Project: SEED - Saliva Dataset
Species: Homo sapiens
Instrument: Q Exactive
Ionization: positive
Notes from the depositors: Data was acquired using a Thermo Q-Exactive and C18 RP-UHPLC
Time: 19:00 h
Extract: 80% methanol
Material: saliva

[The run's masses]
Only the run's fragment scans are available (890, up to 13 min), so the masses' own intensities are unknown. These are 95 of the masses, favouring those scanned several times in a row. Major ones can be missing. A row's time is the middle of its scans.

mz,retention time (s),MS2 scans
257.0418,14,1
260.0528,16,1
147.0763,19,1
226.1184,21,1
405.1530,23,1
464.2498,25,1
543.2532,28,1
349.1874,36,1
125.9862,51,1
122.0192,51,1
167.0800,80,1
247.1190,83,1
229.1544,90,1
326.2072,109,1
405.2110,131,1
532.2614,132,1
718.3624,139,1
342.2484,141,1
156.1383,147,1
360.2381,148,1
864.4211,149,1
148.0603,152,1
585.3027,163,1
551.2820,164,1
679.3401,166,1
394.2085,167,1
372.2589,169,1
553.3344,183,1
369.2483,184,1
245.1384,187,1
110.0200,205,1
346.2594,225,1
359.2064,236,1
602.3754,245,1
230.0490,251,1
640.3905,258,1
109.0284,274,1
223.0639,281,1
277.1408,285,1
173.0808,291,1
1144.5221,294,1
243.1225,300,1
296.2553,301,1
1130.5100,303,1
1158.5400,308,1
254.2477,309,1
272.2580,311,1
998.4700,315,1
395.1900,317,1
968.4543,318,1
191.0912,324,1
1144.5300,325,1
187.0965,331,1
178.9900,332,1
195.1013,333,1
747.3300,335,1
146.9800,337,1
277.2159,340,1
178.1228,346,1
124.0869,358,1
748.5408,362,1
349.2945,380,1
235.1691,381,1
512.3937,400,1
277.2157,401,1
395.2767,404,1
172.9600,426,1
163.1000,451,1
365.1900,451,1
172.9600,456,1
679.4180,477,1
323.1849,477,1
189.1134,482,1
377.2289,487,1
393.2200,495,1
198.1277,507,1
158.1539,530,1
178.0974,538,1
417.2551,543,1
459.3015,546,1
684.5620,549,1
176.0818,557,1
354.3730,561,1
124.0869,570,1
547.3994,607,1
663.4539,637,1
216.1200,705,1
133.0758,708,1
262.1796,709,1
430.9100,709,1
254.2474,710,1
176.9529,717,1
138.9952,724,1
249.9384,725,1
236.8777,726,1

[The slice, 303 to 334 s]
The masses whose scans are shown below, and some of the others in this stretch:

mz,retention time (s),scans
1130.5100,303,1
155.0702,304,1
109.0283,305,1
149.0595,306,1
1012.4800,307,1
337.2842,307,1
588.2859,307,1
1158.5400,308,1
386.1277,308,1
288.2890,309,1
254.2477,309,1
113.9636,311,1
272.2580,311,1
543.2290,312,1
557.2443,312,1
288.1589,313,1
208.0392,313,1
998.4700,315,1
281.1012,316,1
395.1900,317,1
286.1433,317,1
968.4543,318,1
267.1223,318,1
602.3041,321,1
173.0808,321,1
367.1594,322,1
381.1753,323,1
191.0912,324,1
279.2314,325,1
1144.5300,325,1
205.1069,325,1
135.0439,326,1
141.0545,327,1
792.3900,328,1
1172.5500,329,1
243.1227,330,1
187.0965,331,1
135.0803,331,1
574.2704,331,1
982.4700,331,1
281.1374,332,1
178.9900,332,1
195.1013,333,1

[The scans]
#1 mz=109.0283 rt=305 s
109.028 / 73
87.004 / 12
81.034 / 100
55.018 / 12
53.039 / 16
Composition C6H5O2+; not identified further. (p = 1.00).
Assigned peaks:
53.039 C4H5+ (loss of C2O2)
55.018 C3H3O+ (loss of C3H2O)
81.034 C5H5O+ (loss of CO)
109.028 C6H5O2+ precursor

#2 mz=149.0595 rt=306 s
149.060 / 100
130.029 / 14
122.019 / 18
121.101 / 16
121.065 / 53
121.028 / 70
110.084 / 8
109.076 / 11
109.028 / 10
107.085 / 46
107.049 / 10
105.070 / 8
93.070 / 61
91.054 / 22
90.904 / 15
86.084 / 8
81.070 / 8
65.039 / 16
Composition C9H9O2+; not identified further. (p = 1.00).
Assigned peaks:
65.039 C5H5+ (loss of C4H4O2)
91.054 C7H7+ (loss of C2H2O2)
93.070 C7H9+ (loss of C2O2)
105.070 C8H9+ (loss of CO2)
107.049 C7H7O+ (loss of C2H2O)
109.028 C6H5O2+ (loss of C3H4)
121.028 C7H5O2+ (loss of C2H4)
121.065 C8H9O+ (loss of CO)
149.060 C9H9O2+ precursor

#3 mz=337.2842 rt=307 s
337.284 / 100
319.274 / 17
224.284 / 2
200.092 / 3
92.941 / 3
Composition C20H37N2O2+; not identified further. (p = 0.94).
Assigned peaks:
319.274 C20H35N2O+ (loss of H2O)
337.284 C20H37N2O2+ precursor

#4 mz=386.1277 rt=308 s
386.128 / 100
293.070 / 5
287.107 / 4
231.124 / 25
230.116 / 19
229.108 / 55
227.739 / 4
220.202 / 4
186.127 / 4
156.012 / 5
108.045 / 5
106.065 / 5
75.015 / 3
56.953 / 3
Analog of Sulfapyrazole (Cc1cc(NS(=O)(=O)c2ccc(N)cc2)n(-c2ccccc2)n1); mass difference +57.0215, +C2H3NO. So [M+H]+ of C18H19N5O3S. The scaffold is a hypothesis.
Assigned peaks:
106.065 C7H8N+
108.045 C6H6NO+
156.012 C6H6NO2S+
229.108 C12H13N4O+
230.116 C12H14N4O+•
231.124 C12H15N4O+
293.070 C12H13N4O3S+ (loss of C6H7N)
386.128 C18H20N5O3S+ precursor

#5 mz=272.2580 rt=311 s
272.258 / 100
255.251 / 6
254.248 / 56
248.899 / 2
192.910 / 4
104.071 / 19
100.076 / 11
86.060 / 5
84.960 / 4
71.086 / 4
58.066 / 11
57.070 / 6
C16H34NO2+; most likely C16H33NO2 as [M+H]+. No structure assigned. (p = 0.78).
Possible structures for C16H33NO2 [M+H]+ (probability):
CCCCCCCCCCCCN1CCOC(O)C1 (in silico) (11%)
other (89%)
Assigned peaks:
57.070 C4H9+
58.066 C3H8N+
71.086 C5H11+
86.060 C4H8NO+
100.076 C5H10NO+
104.071 C4H10NO2+
254.248 C16H32NO+ (loss of H2O)
272.258 C16H34NO2+ precursor

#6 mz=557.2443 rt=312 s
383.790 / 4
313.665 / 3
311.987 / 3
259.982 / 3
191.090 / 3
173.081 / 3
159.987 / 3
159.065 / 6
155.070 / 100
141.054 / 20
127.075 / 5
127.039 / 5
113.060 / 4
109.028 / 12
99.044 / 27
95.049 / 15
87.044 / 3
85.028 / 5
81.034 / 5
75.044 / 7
Composition C23H41O15+; not identified further. (p = 0.97).
Assigned peaks:
75.044 C3H7O2+
81.034 C5H5O+
85.028 C4H5O2+
95.049 C6H7O+
99.044 C5H7O2+
109.028 C6H5O2+
127.039 C6H7O3+
127.075 C7H11O2+
141.054 C7H9O3+
155.070 C8H11O3+
159.065 C7H11O4+

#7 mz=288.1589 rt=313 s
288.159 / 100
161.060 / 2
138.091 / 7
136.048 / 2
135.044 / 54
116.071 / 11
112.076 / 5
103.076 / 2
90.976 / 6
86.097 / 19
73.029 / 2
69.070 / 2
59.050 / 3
[M+H]+ of C17H21NO3. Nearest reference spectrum Piperanine, O=C(C=CCCc1ccc2c(c1)OCO2)N1CCCCC1; the fit is partial, so an isomer is as likely. Belongs to Organoheterocyclic compounds / Benzodioxoles.
Assigned peaks:
69.070 C5H9+
86.097 C5H12N+
112.076 C6H10NO+
135.044 C8H7O2+
138.091 C8H12NO+
161.060 C10H9O2+
288.159 C17H22NO3+ precursor

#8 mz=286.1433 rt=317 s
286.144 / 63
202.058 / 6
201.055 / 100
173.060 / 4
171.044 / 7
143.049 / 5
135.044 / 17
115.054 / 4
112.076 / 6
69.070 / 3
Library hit: Piperine; C17H19NO3; [M+H]+; O=C(C=CC=Cc1ccc2c(c1)OCO2)N1CCCCC1.
Assigned peaks:
69.070 C5H9+
112.076 C6H10NO+ (*C(=O)N1CCCCC1)
115.054 C9H7+
135.044 C8H7O2+
143.049 C10H7O+
171.044 C11H7O2+
173.060 C11H9O2+ (*C=CC=Cc1ccc2c(c1)OCO2)
201.055 C12H9O3+ (*C(=O)C=CC=Cc1ccc2c(c1)OCO2)
286.144 C17H20NO3+ precursor

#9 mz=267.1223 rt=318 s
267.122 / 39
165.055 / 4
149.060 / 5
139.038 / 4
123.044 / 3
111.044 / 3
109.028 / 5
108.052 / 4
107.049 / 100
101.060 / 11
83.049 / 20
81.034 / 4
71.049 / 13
Composition C14H19O5+; not identified further. (p = 0.99).
Assigned peaks:
71.049 C4H7O+
81.034 C5H5O+
83.049 C5H7O+
101.060 C5H9O2+
107.049 C7H7O+
109.028 C6H5O2+
149.060 C9H9O2+
267.122 C14H19O5+ precursor

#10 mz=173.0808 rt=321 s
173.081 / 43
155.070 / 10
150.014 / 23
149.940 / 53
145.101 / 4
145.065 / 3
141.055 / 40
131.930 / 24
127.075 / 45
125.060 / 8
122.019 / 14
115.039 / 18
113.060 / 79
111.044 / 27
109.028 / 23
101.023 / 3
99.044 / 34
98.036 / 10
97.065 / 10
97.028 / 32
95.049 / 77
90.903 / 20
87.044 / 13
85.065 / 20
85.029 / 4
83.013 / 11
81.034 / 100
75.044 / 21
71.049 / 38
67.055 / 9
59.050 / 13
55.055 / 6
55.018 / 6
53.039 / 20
Composition C8H13O4+; not identified further. (p = 1.00).
Assigned peaks:
53.039 C4H5+
55.018 C3H3O+
55.055 C4H7+
59.050 C3H7O+
67.055 C5H7+
71.049 C4H7O+
75.044 C3H7O2+ (loss of C5H6O2)
81.034 C5H5O+ (loss of C3H8O3)
83.013 C4H3O2+ (loss of C4H10O2)
85.065 C5H9O+ (loss of C3H4O3)
87.044 C4H7O2+ (loss of C4H6O2)
95.049 C6H7O+ (loss of C2H6O3)
97.028 C5H5O2+ (loss of C3H8O2)
97.065 C6H9O+ (loss of C2H4O3)
99.044 C5H7O2+ (loss of C3H6O2)
109.028 C6H5O2+
111.044 C6H7O2+ (loss of C2H6O2)
113.060 C6H9O2+ (loss of C2H4O2)
115.039 C5H7O3+ (loss of C3H6O)
125.060 C7H9O2+ (loss of CH4O2)
127.075 C7H11O2+ (loss of CH2O2)
141.055 C7H9O3+ (loss of CH4O)
155.070 C8H11O3+ (loss of H2O)
173.081 C8H13O4+ precursor

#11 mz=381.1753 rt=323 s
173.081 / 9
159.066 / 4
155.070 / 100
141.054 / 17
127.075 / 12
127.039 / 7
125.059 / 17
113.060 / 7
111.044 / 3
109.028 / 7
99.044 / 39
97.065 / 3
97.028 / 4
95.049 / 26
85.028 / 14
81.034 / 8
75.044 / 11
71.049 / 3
Composition C16H29O10+; not identified further. (p = 0.98).
Assigned peaks:
75.044 C3H7O2+
81.034 C5H5O+
85.028 C4H5O2+
95.049 C6H7O+
97.028 C5H5O2+
99.044 C5H7O2+
109.028 C6H5O2+
113.060 C6H9O2+
125.059 C7H9O2+
127.039 C6H7O3+
127.075 C7H11O2+
141.054 C7H9O3+
155.070 C8H11O3+
173.081 C8H13O4+

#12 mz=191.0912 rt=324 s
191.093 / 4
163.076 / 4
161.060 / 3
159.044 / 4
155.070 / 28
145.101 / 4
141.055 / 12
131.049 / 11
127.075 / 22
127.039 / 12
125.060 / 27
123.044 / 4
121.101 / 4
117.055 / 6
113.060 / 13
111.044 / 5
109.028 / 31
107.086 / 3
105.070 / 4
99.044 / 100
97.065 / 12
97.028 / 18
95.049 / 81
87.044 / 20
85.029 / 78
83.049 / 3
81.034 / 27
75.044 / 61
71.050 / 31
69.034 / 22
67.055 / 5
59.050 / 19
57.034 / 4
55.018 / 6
Composition C8H15O5+; not identified further. (p = 1.00).
Possible structures (probability):
2,3-dimethoxy-6,8-dioxabicyclo[3.2.1]octan-4-ol, COC1C2COC(O2)C(O)C1OC as [M+H]+ (10%)
COCC1OC(O)C(OC)C(O)C1O as [M+H-H2O]+ (9%)
other (81%)
Assigned peaks:
55.018 C3H3O+
57.034 C3H5O+
59.050 C3H7O+
67.055 C5H7+
69.034 C4H5O+
71.050 C4H7O+
75.044 C3H7O2+
81.034 C5H5O+
85.029 C4H5O2+
87.044 C4H7O2+
95.049 C6H7O+
97.028 C5H5O2+
97.065 C6H9O+ (loss of C2H6O4)
99.044 C5H7O2+ (loss of C3H8O3)
109.028 C6H5O2+
111.044 C6H7O2+
113.060 C6H9O2+ (loss of C2H6O3)
117.055 C5H9O3+ (loss of C3H6O2)
123.044 C7H7O2+
125.060 C7H9O2+
127.039 C6H7O3+
127.075 C7H11O2+ (loss of CH2O2 + H2O)
141.055 C7H9O3+
155.070 C8H11O3+ (loss of 2 H2O)
191.093 C8H15O5+ precursor

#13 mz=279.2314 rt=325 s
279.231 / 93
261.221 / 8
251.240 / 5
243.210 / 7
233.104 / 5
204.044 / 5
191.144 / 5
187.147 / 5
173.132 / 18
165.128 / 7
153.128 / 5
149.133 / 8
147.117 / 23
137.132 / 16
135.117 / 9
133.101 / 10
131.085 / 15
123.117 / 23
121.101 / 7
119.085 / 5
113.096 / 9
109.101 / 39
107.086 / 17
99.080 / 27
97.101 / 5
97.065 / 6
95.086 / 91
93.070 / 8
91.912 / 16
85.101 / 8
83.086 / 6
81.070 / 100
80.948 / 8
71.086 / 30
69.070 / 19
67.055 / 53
Composition C18H31O2+; not identified further. (p = 1.00). Likely class: Fatty Acyls.
Assigned peaks:
67.055 C5H7+
69.070 C5H9+
71.086 C5H11+
81.070 C6H9+
83.086 C6H11+
85.101 C6H13+
93.070 C7H9+
95.086 C7H11+
97.065 C6H9O+
97.101 C7H13+
99.080 C6H11O+
107.086 C8H11+
109.101 C8H13+
113.096 C7H13O+
119.085 C9H11+
121.101 C9H13+
123.117 C9H15+
131.085 C10H11+
133.101 C10H13+
135.117 C10H15+
137.132 C10H17+
147.117 C11H15+
149.133 C11H17+
153.128 C10H17O+
165.128 C11H17O+
191.144 C13H19O+ (loss of C5H12O)
243.210 C18H27+ (loss of 2 H2O)
261.221 C18H29O+ (loss of H2O)
279.231 C18H31O2+ precursor

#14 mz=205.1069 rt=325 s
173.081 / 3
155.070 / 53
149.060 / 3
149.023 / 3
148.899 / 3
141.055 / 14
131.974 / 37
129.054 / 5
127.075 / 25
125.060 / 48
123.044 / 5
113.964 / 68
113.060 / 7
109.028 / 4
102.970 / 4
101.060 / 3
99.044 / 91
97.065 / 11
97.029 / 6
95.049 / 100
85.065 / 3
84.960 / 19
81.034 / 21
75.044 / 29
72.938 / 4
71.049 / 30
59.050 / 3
Composition C9H17O5+; not identified further. (p = 0.99).
Assigned peaks:
71.049 C4H7O+
75.044 C3H7O2+
81.034 C5H5O+
95.049 C6H7O+
97.029 C5H5O2+
97.065 C6H9O+
99.044 C5H7O2+
113.060 C6H9O2+ (loss of C3H8O3)
123.044 C7H7O2+
125.060 C7H9O2+
127.075 C7H11O2+ (loss of C2H6O3)
129.054 C6H9O3+ (loss of C3H8O2)
141.055 C7H9O3+
155.070 C8H11O3+

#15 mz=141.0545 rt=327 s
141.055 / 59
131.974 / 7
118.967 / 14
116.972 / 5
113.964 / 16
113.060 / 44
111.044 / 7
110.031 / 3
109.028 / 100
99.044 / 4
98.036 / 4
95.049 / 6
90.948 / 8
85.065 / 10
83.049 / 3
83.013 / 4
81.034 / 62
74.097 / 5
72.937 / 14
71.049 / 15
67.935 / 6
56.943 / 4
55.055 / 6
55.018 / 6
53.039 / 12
Composition C7H9O3+; not identified further. (p = 1.00).
Assigned peaks:
53.039 C4H5+ (loss of C3H4O3)
55.018 C3H3O+ (loss of C4H6O2)
55.055 C4H7+ (loss of C3H2O3)
71.049 C4H7O+ (loss of C3H2O2)
81.034 C5H5O+ (loss of C2H4O2)
83.013 C4H3O2+ (loss of C3H6O)
85.065 C5H9O+ (loss of C2O2)
95.049 C6H7O+ (loss of CH2O2)
99.044 C5H7O2+ (loss of C2H2O)
109.028 C6H5O2+ (loss of CH4O)
111.044 C6H7O2+ (loss of CH2O)
113.060 C6H9O2+ (loss of CO)
141.055 C7H9O3+ precursor

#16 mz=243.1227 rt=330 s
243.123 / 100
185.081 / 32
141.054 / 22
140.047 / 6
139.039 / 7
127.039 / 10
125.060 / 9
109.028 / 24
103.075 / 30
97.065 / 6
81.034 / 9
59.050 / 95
Composition C12H19O5+; not identified further. (p = 0.99).
Assigned peaks:
59.050 C3H7O+
81.034 C5H5O+
97.065 C6H9O+
103.075 C5H11O2+
109.028 C6H5O2+
125.060 C7H9O2+
127.039 C6H7O3+
139.039 C7H7O3+
141.054 C7H9O3+
185.081 C9H13O4+ (loss of C3H6O)
243.123 C12H19O5+ precursor

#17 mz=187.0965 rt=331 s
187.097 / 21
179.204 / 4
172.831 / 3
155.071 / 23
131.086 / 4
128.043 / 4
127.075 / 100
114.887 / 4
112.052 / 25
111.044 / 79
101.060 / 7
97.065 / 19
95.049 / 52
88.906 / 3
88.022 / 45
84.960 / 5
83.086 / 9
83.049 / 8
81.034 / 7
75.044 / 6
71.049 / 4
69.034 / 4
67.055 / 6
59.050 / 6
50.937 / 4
Composition C9H15O4+; not identified further. (p = 0.98).
Assigned peaks:
59.050 C3H7O+
67.055 C5H7+
71.049 C4H7O+
75.044 C3H7O2+
81.034 C5H5O+
83.049 C5H7O+
83.086 C6H11+
95.049 C6H7O+ (loss of C3H8O3)
97.065 C6H9O+ (loss of C3H6O3)
101.060 C5H9O2+ (loss of C4H6O2)
111.044 C6H7O2+ (loss of C3H8O2)
127.075 C7H11O2+ (loss of C2H4O2)
155.071 C8H11O3+ (loss of CH4O)
187.097 C9H15O4+ precursor

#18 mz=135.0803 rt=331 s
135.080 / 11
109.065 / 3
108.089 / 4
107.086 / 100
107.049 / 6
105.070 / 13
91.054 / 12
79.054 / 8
Composition C9H11O+; not identified further. (p = 1.00). Likely class: Benzene and substituted derivatives.
Assigned peaks:
79.054 C6H7+ (loss of C3H4O)
91.054 C7H7+ (loss of C2H4O)
105.070 C8H9+ (loss of CH2O)
107.049 C7H7O+ (loss of C2H4)
107.086 C8H11+ (loss of CO)
135.080 C9H11O+ precursor

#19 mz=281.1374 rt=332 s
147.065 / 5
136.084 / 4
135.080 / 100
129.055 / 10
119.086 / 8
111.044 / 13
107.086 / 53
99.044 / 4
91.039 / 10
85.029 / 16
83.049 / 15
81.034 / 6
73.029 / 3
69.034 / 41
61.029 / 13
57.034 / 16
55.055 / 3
Composition C15H21O5+; not identified further. (p = 1.00).
Possible structures for C15H22O6 [M+H-H2O]+ (probability):
Cc1ccc(C2OC(CO)C(O)C(C(O)CO)O2)cc1C (27%)
Cc1ccc(C2OCC(O)C(C(O)C(O)CO)O2)cc1C (9%)
Cc1ccc(C2OCC(O)C(C(O)C(O)CO)O2)c(C)c1 (7%)
other (57%)
Assigned peaks:
57.034 C3H5O+
61.029 C2H5O2+
69.034 C4H5O+
81.034 C5H5O+
83.049 C5H7O+
85.029 C4H5O2+
91.039 C3H7O3+
107.086 C8H11+
111.044 C6H7O2+
119.086 C9H11+
129.055 C6H9O3+
135.080 C9H11O+
147.065 C6H11O4+

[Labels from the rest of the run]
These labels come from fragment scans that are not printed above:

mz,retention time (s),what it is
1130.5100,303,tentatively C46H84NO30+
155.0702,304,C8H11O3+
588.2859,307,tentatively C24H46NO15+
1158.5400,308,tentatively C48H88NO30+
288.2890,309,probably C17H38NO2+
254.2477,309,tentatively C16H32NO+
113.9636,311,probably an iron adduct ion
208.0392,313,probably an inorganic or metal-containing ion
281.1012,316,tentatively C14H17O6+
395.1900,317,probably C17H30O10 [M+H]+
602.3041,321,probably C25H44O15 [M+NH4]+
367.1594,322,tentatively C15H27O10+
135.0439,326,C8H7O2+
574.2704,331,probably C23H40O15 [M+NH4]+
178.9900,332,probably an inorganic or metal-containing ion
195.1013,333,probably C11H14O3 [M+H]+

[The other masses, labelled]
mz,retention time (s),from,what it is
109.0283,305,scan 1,C6H5O2+
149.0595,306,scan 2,C9H9O2+
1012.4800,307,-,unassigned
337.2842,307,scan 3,C20H37N2O2+
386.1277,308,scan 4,probably C18H19N5O3S [M+H]+
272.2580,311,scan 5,probably C16H33NO2 [M+H]+
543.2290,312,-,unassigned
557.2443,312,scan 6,C23H41O15+
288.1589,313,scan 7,"tentatively Piperanine or an isomer, C17H21NO3 [M+H]+"
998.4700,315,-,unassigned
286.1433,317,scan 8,"putatively Piperine, C17H19NO3 [M+H]+"
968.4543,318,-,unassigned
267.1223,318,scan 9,C14H19O5+
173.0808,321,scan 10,C8H13O4+
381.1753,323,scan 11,C16H29O10+
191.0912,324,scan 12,C8H15O5+
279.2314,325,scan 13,C18H31O2+
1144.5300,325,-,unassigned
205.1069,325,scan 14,C9H17O5+
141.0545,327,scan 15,C7H9O3+
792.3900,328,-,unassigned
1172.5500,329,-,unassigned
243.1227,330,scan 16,C12H19O5+
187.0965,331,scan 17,C9H15O4+
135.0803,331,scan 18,C9H11O+
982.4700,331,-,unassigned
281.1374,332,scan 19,C15H21O5+